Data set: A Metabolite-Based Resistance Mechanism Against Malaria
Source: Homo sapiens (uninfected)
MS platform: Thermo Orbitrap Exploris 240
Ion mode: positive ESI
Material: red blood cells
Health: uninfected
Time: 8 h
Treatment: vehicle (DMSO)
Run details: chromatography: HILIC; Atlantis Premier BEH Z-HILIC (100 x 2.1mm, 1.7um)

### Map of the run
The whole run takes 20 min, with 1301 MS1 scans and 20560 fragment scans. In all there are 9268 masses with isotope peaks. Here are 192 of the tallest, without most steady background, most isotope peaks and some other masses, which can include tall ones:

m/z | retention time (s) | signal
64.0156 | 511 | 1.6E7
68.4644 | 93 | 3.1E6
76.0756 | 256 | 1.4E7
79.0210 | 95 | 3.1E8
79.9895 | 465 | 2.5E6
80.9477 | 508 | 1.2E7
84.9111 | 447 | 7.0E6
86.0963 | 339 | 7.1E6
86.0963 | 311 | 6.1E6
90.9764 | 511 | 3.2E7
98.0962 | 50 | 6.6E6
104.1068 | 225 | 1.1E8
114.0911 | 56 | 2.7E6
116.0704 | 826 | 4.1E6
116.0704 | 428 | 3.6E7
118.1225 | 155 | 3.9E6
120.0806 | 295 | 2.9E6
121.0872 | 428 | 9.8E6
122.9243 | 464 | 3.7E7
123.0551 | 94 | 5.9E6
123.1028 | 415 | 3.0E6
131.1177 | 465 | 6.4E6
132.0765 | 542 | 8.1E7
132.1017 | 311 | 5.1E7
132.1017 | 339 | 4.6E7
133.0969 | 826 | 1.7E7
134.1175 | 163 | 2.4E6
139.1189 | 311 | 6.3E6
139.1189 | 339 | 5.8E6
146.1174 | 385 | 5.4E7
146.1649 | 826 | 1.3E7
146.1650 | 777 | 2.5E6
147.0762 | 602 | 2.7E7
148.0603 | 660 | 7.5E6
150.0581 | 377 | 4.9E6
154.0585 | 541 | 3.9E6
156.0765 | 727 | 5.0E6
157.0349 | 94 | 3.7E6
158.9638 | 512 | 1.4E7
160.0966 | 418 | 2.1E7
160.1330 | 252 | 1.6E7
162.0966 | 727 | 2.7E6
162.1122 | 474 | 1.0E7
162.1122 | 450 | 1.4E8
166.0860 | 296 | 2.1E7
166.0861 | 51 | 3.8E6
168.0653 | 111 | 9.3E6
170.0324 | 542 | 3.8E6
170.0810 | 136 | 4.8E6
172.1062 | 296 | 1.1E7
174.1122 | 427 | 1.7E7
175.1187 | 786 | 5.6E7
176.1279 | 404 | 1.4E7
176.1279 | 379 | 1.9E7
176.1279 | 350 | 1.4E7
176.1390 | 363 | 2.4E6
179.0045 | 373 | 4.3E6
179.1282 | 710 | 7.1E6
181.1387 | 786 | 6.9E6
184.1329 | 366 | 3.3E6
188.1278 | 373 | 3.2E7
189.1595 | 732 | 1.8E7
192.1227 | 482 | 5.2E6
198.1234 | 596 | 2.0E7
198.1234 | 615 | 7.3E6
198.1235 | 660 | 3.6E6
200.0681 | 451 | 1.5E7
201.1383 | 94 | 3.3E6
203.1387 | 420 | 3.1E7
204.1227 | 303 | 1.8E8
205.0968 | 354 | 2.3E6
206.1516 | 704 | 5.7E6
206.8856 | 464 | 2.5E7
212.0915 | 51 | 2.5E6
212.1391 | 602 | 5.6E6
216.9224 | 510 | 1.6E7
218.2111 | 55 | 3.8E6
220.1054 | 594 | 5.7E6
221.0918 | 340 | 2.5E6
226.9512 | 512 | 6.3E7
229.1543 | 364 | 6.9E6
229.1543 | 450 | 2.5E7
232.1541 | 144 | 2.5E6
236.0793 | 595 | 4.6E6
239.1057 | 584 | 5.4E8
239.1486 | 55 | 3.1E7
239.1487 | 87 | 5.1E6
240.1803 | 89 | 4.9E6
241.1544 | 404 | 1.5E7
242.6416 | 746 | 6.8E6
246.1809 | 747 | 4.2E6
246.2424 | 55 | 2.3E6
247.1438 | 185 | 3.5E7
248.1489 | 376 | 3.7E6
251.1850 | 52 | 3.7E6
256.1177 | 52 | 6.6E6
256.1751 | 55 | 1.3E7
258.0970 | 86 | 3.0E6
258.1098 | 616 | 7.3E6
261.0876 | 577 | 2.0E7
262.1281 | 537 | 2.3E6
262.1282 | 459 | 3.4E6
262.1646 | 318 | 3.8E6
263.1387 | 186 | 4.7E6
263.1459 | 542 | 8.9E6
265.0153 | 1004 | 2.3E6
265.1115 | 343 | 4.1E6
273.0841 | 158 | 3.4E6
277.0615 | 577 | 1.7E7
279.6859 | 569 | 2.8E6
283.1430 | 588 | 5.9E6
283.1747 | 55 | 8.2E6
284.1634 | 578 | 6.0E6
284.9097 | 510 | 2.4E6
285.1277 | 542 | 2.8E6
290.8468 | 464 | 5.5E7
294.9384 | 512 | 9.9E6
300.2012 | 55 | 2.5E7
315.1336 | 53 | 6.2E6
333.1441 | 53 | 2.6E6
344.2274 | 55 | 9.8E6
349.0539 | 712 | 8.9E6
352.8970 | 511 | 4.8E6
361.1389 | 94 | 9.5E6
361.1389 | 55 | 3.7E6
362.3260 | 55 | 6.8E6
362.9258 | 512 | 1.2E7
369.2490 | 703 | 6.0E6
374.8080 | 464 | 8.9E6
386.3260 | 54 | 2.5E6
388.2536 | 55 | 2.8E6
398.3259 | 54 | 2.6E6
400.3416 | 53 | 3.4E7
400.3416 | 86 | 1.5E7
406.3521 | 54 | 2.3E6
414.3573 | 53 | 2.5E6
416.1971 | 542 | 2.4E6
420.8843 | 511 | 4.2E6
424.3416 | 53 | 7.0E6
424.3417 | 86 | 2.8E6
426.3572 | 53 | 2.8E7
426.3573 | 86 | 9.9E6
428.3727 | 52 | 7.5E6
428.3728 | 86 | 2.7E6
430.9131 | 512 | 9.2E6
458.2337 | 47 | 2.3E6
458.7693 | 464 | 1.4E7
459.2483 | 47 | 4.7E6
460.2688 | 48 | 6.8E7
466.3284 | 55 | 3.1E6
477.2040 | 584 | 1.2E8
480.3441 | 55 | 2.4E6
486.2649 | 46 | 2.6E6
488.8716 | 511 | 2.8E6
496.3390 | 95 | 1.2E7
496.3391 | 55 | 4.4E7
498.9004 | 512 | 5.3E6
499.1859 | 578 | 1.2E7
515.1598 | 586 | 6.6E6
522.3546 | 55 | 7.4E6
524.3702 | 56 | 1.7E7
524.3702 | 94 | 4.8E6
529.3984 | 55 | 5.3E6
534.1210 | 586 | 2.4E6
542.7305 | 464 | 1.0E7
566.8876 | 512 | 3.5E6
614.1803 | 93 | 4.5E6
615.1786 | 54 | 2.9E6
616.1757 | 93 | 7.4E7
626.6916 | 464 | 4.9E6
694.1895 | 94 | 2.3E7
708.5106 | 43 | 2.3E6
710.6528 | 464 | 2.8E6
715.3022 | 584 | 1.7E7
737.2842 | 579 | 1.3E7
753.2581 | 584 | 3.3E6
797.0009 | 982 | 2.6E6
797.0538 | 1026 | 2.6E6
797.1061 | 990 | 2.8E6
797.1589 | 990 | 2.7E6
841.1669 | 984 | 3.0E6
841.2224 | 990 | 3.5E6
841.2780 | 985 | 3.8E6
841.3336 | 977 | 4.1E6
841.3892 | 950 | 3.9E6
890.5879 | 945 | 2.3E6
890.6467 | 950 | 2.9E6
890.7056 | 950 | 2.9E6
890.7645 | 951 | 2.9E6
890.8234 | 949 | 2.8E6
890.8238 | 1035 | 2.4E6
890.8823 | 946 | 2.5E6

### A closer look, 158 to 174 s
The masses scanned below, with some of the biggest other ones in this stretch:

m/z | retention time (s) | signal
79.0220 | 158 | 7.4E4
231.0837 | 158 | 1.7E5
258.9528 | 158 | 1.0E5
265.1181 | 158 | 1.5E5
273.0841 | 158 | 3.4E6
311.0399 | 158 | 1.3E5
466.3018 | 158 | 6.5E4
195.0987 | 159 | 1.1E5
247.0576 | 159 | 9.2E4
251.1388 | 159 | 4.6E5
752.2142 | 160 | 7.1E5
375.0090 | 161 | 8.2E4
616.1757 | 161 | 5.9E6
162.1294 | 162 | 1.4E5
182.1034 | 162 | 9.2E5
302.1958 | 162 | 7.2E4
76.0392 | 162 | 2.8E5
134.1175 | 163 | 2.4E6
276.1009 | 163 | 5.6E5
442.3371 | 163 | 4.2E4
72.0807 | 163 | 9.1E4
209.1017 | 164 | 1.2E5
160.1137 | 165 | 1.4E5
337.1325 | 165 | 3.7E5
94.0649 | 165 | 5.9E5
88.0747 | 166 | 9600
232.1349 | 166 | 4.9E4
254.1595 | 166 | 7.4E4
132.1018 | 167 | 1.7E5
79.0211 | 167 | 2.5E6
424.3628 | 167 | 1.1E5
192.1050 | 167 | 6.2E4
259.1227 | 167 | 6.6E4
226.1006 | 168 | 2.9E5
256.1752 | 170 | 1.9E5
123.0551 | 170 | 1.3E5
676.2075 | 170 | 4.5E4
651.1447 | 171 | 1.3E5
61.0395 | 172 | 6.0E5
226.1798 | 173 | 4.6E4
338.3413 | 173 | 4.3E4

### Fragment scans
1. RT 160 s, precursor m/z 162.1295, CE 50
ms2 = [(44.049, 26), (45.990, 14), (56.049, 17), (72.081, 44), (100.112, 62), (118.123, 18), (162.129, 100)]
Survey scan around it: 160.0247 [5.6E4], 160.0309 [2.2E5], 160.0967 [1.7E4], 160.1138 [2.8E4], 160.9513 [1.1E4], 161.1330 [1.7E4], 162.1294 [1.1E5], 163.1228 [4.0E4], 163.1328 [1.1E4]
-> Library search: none. No formula scored well. Fragments with one fitting formula: 100.112 C6H14N+, 72.081 C4H10N+, 56.049 C3H6N+, 44.049 C2H6N+.

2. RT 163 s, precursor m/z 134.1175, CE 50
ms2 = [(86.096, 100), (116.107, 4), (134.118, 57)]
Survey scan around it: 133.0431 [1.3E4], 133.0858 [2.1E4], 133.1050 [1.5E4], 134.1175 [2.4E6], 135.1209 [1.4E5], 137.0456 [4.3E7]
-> The ion is C6H16NO2+.
Peaks:
  86.096: C5H12N+ (CH4O2 lost)
  116.107: C6H14NO+ (H2O lost)
  134.118: C6H16NO2+ (precursor)

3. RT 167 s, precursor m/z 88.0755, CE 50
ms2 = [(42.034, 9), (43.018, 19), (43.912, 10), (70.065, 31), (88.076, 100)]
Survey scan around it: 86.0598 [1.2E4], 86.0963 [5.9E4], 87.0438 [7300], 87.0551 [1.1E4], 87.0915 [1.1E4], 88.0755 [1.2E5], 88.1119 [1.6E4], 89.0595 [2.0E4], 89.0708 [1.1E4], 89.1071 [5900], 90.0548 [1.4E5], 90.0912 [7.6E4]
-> Ion C4H10NO+, likely [M+H]+ of C4H9NO; structure open.
Candidates for C4H9NO [M+H]+, with the chance of each:
  0.07 Dimethylacetamide, CC(=O)N(C)C
  0.06 N-ethylacetamide, CCNC(C)=O
  0.04 2-(1-Aziridinyl)ethanol, OCCN1CC1
  0.83 something else
Peaks:
  42.034: C2H4N+ (C2H6O lost)
  43.018: C2H3O+ (C2H7N lost)
  70.065: C4H8N+ (H2O lost)
  88.076: C4H10NO+ (precursor)

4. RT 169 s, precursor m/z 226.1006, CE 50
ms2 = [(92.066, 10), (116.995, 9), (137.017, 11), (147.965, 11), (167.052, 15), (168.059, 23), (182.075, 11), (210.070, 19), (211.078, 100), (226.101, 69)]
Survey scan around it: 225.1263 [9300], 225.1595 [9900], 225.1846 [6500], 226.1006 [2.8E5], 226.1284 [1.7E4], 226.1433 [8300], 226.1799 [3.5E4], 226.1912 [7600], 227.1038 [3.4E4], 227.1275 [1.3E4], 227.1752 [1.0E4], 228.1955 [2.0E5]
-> Ion C10H16N3OS+, likely [M+H]+ of C10H15N3OS; structure open.
Peaks:
  137.017: C6H5N2S+ (C4H11NO lost)
  167.052: C9H11OS+ (CH5N3 lost)
  168.059: C7H10N3S+ (C3H6O lost)
  182.075: C8H12N3S+ (C2H4O lost)
  210.070: C9H12N3OS+ (CH4 lost)
  211.078: C9H13N3OS+•
  226.101: C10H16N3OS+ (precursor)

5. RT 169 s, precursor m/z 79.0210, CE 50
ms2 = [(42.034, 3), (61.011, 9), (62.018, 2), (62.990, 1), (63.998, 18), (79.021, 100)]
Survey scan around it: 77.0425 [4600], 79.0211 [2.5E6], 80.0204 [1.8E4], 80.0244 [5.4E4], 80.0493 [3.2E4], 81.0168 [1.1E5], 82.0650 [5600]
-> [M+H]+ of C2H6OS, probably Dimethyl sulfoxide, C[S+](C)[O-].
Candidates for C2H6OS [M+H]+, with the chance of each:
  0.89 Dimethyl sulfoxide, C[S+](C)[O-]
  0.11 something else
Peaks:
  61.011: C2H5S+ (H2O lost)
  62.990: CH3OS+ (CH4 lost)
  79.021: C2H7OS+ (precursor)

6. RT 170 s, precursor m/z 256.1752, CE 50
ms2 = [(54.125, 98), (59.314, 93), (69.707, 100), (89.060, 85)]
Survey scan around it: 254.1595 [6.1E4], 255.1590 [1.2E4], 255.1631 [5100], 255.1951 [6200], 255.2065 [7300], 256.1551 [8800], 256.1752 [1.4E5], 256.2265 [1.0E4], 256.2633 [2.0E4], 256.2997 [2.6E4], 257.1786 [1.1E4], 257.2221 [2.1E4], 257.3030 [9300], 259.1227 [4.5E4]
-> The ion is C10H26NO6+. Another ion of the same compound would help confirm this.

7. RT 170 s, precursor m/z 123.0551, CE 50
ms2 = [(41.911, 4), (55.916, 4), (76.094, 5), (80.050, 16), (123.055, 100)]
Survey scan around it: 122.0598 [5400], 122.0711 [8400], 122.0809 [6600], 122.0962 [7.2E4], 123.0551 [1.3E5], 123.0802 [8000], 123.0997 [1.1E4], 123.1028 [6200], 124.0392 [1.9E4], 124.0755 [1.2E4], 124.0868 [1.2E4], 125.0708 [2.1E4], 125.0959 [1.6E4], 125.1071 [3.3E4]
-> Ion C6H7N2O+, likely [M+H]+ of C6H6N2O; structure open.
Candidates for C6H6N2O [M+H]+, with the chance of each:
  0.43 Nicotinamide, NC(=O)c1cccnc1
  0.10 Isonicotinamide, NC(=O)c1ccncc1
  0.07 4H-pyrrolo[1,2-e][1,2,5]oxadiazine, C1=NOc2cccn2C1
  0.40 something else
Peaks:
  80.050: C5H6N+ (HNCO lost)
  123.055: C6H7N2O+ (precursor)

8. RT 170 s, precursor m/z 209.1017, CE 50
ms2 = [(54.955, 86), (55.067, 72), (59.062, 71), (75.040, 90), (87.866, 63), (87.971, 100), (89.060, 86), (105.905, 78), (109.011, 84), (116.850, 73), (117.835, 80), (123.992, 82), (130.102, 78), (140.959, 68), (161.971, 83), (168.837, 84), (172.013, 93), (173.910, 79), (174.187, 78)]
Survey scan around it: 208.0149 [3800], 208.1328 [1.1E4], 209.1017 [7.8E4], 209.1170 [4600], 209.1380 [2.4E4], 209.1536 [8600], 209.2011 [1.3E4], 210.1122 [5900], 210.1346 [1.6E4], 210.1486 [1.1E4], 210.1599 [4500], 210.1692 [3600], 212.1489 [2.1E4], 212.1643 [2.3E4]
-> Tentative composition C8H17O6+. This scan alone may not settle the call. Much of the strong signal is not assigned to this ion.

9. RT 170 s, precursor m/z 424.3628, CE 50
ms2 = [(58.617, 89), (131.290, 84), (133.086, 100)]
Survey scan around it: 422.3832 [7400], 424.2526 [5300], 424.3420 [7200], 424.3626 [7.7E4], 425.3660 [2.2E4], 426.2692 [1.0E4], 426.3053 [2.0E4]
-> Tentative composition C22H50NO6+. This scan alone may not settle the call. Much of the strong signal is not assigned to this ion.

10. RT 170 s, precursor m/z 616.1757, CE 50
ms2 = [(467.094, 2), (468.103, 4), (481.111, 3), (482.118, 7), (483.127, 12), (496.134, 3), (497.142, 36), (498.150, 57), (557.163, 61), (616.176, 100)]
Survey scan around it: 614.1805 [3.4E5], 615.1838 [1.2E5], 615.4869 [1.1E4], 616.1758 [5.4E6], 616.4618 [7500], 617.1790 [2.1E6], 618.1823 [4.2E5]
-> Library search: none. Tentative formulas, best first: C28H30N3O13+ 0.08.

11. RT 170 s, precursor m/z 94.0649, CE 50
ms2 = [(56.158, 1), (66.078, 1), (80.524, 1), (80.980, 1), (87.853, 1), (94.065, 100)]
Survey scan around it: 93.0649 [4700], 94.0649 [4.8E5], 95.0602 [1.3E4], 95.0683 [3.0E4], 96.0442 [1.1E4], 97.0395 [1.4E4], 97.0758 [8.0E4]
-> The ion is C6H8N+. This scan alone may not settle the call.

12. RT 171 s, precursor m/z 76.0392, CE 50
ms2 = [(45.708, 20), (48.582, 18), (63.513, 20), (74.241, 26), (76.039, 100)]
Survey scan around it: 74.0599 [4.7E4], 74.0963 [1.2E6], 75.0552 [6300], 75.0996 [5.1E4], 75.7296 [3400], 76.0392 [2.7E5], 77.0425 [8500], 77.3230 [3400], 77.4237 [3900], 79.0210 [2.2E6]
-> Tentative composition C2H6NO2+. This scan alone may not settle the call.

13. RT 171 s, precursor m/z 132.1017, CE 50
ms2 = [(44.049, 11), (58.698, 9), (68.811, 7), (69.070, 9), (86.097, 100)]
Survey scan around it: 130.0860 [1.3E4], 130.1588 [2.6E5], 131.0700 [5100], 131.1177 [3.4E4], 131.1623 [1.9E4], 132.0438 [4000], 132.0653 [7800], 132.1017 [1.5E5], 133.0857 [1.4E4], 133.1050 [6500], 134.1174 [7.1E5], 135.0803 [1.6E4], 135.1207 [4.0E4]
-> Likely Leucine, CC(C)CC(N)C(=O)O or a close isomer (C6H13NO2, [M+H]+).
Peaks:
  44.049: C2H6N+ (C4H8O2 lost)
  69.070: C5H9+ (CH5NO2 lost)
  86.097: C5H12N+ (CH2O2 lost)

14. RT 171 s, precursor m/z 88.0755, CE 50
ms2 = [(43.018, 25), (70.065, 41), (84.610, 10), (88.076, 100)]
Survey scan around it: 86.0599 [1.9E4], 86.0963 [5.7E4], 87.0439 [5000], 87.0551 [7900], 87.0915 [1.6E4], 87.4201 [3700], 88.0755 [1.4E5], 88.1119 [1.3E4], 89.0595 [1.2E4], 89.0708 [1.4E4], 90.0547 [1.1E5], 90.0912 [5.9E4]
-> Ion C4H10NO+, likely [M+H]+ of C4H9NO; structure open.
Candidates for C4H9NO [M+H]+, with the chance of each:
  0.24 Dimethylacetamide, CC(=O)N(C)C
  0.07 3-aminobutan-2-one, CC(=O)C(C)N
  0.04 pyrrolidin-3-ol, OC1CCNC1
  0.03 2-(1-Aziridinyl)ethanol, OCCN1CC1
  0.62 something else
Peaks:
  43.018: C2H3O+ (C2H7N lost)
  70.065: C4H8N+ (H2O lost)
  88.076: C4H10NO+ (precursor)

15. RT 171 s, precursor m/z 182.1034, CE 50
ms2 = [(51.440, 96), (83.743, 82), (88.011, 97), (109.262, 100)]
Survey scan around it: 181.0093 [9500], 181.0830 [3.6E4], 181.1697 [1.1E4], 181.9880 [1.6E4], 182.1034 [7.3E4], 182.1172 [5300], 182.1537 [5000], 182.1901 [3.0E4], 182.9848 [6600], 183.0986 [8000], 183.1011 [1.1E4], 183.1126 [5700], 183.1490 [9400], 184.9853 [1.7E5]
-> Tentative composition C7H12N5O+. This scan alone may not settle the call. Much of the strong signal is not assigned to this ion.

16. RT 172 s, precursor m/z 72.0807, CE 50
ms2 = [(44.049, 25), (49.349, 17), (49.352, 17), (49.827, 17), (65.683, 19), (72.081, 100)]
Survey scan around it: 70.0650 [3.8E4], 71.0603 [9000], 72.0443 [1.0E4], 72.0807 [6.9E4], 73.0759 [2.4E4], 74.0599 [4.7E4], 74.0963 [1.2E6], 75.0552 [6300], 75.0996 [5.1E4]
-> The ion is C4H10N+. This scan alone may not settle the call.

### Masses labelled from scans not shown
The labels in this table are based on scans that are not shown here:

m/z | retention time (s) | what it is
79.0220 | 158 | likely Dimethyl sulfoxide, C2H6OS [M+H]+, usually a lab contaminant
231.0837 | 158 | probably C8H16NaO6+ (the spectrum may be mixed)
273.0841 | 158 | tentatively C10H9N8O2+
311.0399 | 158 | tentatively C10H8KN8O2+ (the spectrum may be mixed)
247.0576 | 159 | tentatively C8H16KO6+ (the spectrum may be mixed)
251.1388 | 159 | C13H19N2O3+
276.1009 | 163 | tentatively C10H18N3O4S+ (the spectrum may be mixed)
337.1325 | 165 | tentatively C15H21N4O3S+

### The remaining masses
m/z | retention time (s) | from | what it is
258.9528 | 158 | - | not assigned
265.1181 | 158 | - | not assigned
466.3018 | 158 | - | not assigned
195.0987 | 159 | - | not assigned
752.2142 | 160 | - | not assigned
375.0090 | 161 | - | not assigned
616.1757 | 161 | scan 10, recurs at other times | not assigned (perhaps background, or a peak's tail)
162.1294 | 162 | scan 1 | not assigned
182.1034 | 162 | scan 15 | tentatively C7H12N5O+ (the spectrum may be mixed)
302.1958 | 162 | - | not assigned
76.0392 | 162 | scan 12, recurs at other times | tentatively C2H6NO2+ (perhaps background, or a peak's tail)
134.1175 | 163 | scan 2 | C6H16NO2+
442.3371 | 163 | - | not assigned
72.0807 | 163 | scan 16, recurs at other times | probably C4H10N+ (perhaps background, or a peak's tail)
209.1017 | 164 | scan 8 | tentatively C8H17O6+ (the spectrum may be mixed)
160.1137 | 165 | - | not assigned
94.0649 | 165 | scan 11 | probably C6H8N+
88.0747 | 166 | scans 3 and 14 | probably C4H9NO [M+H]+
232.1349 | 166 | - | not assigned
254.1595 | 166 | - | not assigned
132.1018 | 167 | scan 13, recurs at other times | likely Leucine or an isomer, C6H13NO2 [M+H]+ (perhaps background, or a peak's tail)
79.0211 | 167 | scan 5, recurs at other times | likely Dimethyl sulfoxide, C2H6OS [M+H]+, usually a lab contaminant (perhaps background, or a peak's tail)
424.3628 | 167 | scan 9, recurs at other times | tentatively C22H50NO6+ (the spectrum may be mixed) (perhaps background, or a peak's tail)
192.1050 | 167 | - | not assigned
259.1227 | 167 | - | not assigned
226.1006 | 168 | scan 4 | probably C10H15N3OS [M+H]+
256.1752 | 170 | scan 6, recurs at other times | probably C10H26NO6+ (perhaps background, or a peak's tail)
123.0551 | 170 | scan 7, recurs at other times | probably C6H6N2O [M+H]+ (perhaps background, or a peak's tail)
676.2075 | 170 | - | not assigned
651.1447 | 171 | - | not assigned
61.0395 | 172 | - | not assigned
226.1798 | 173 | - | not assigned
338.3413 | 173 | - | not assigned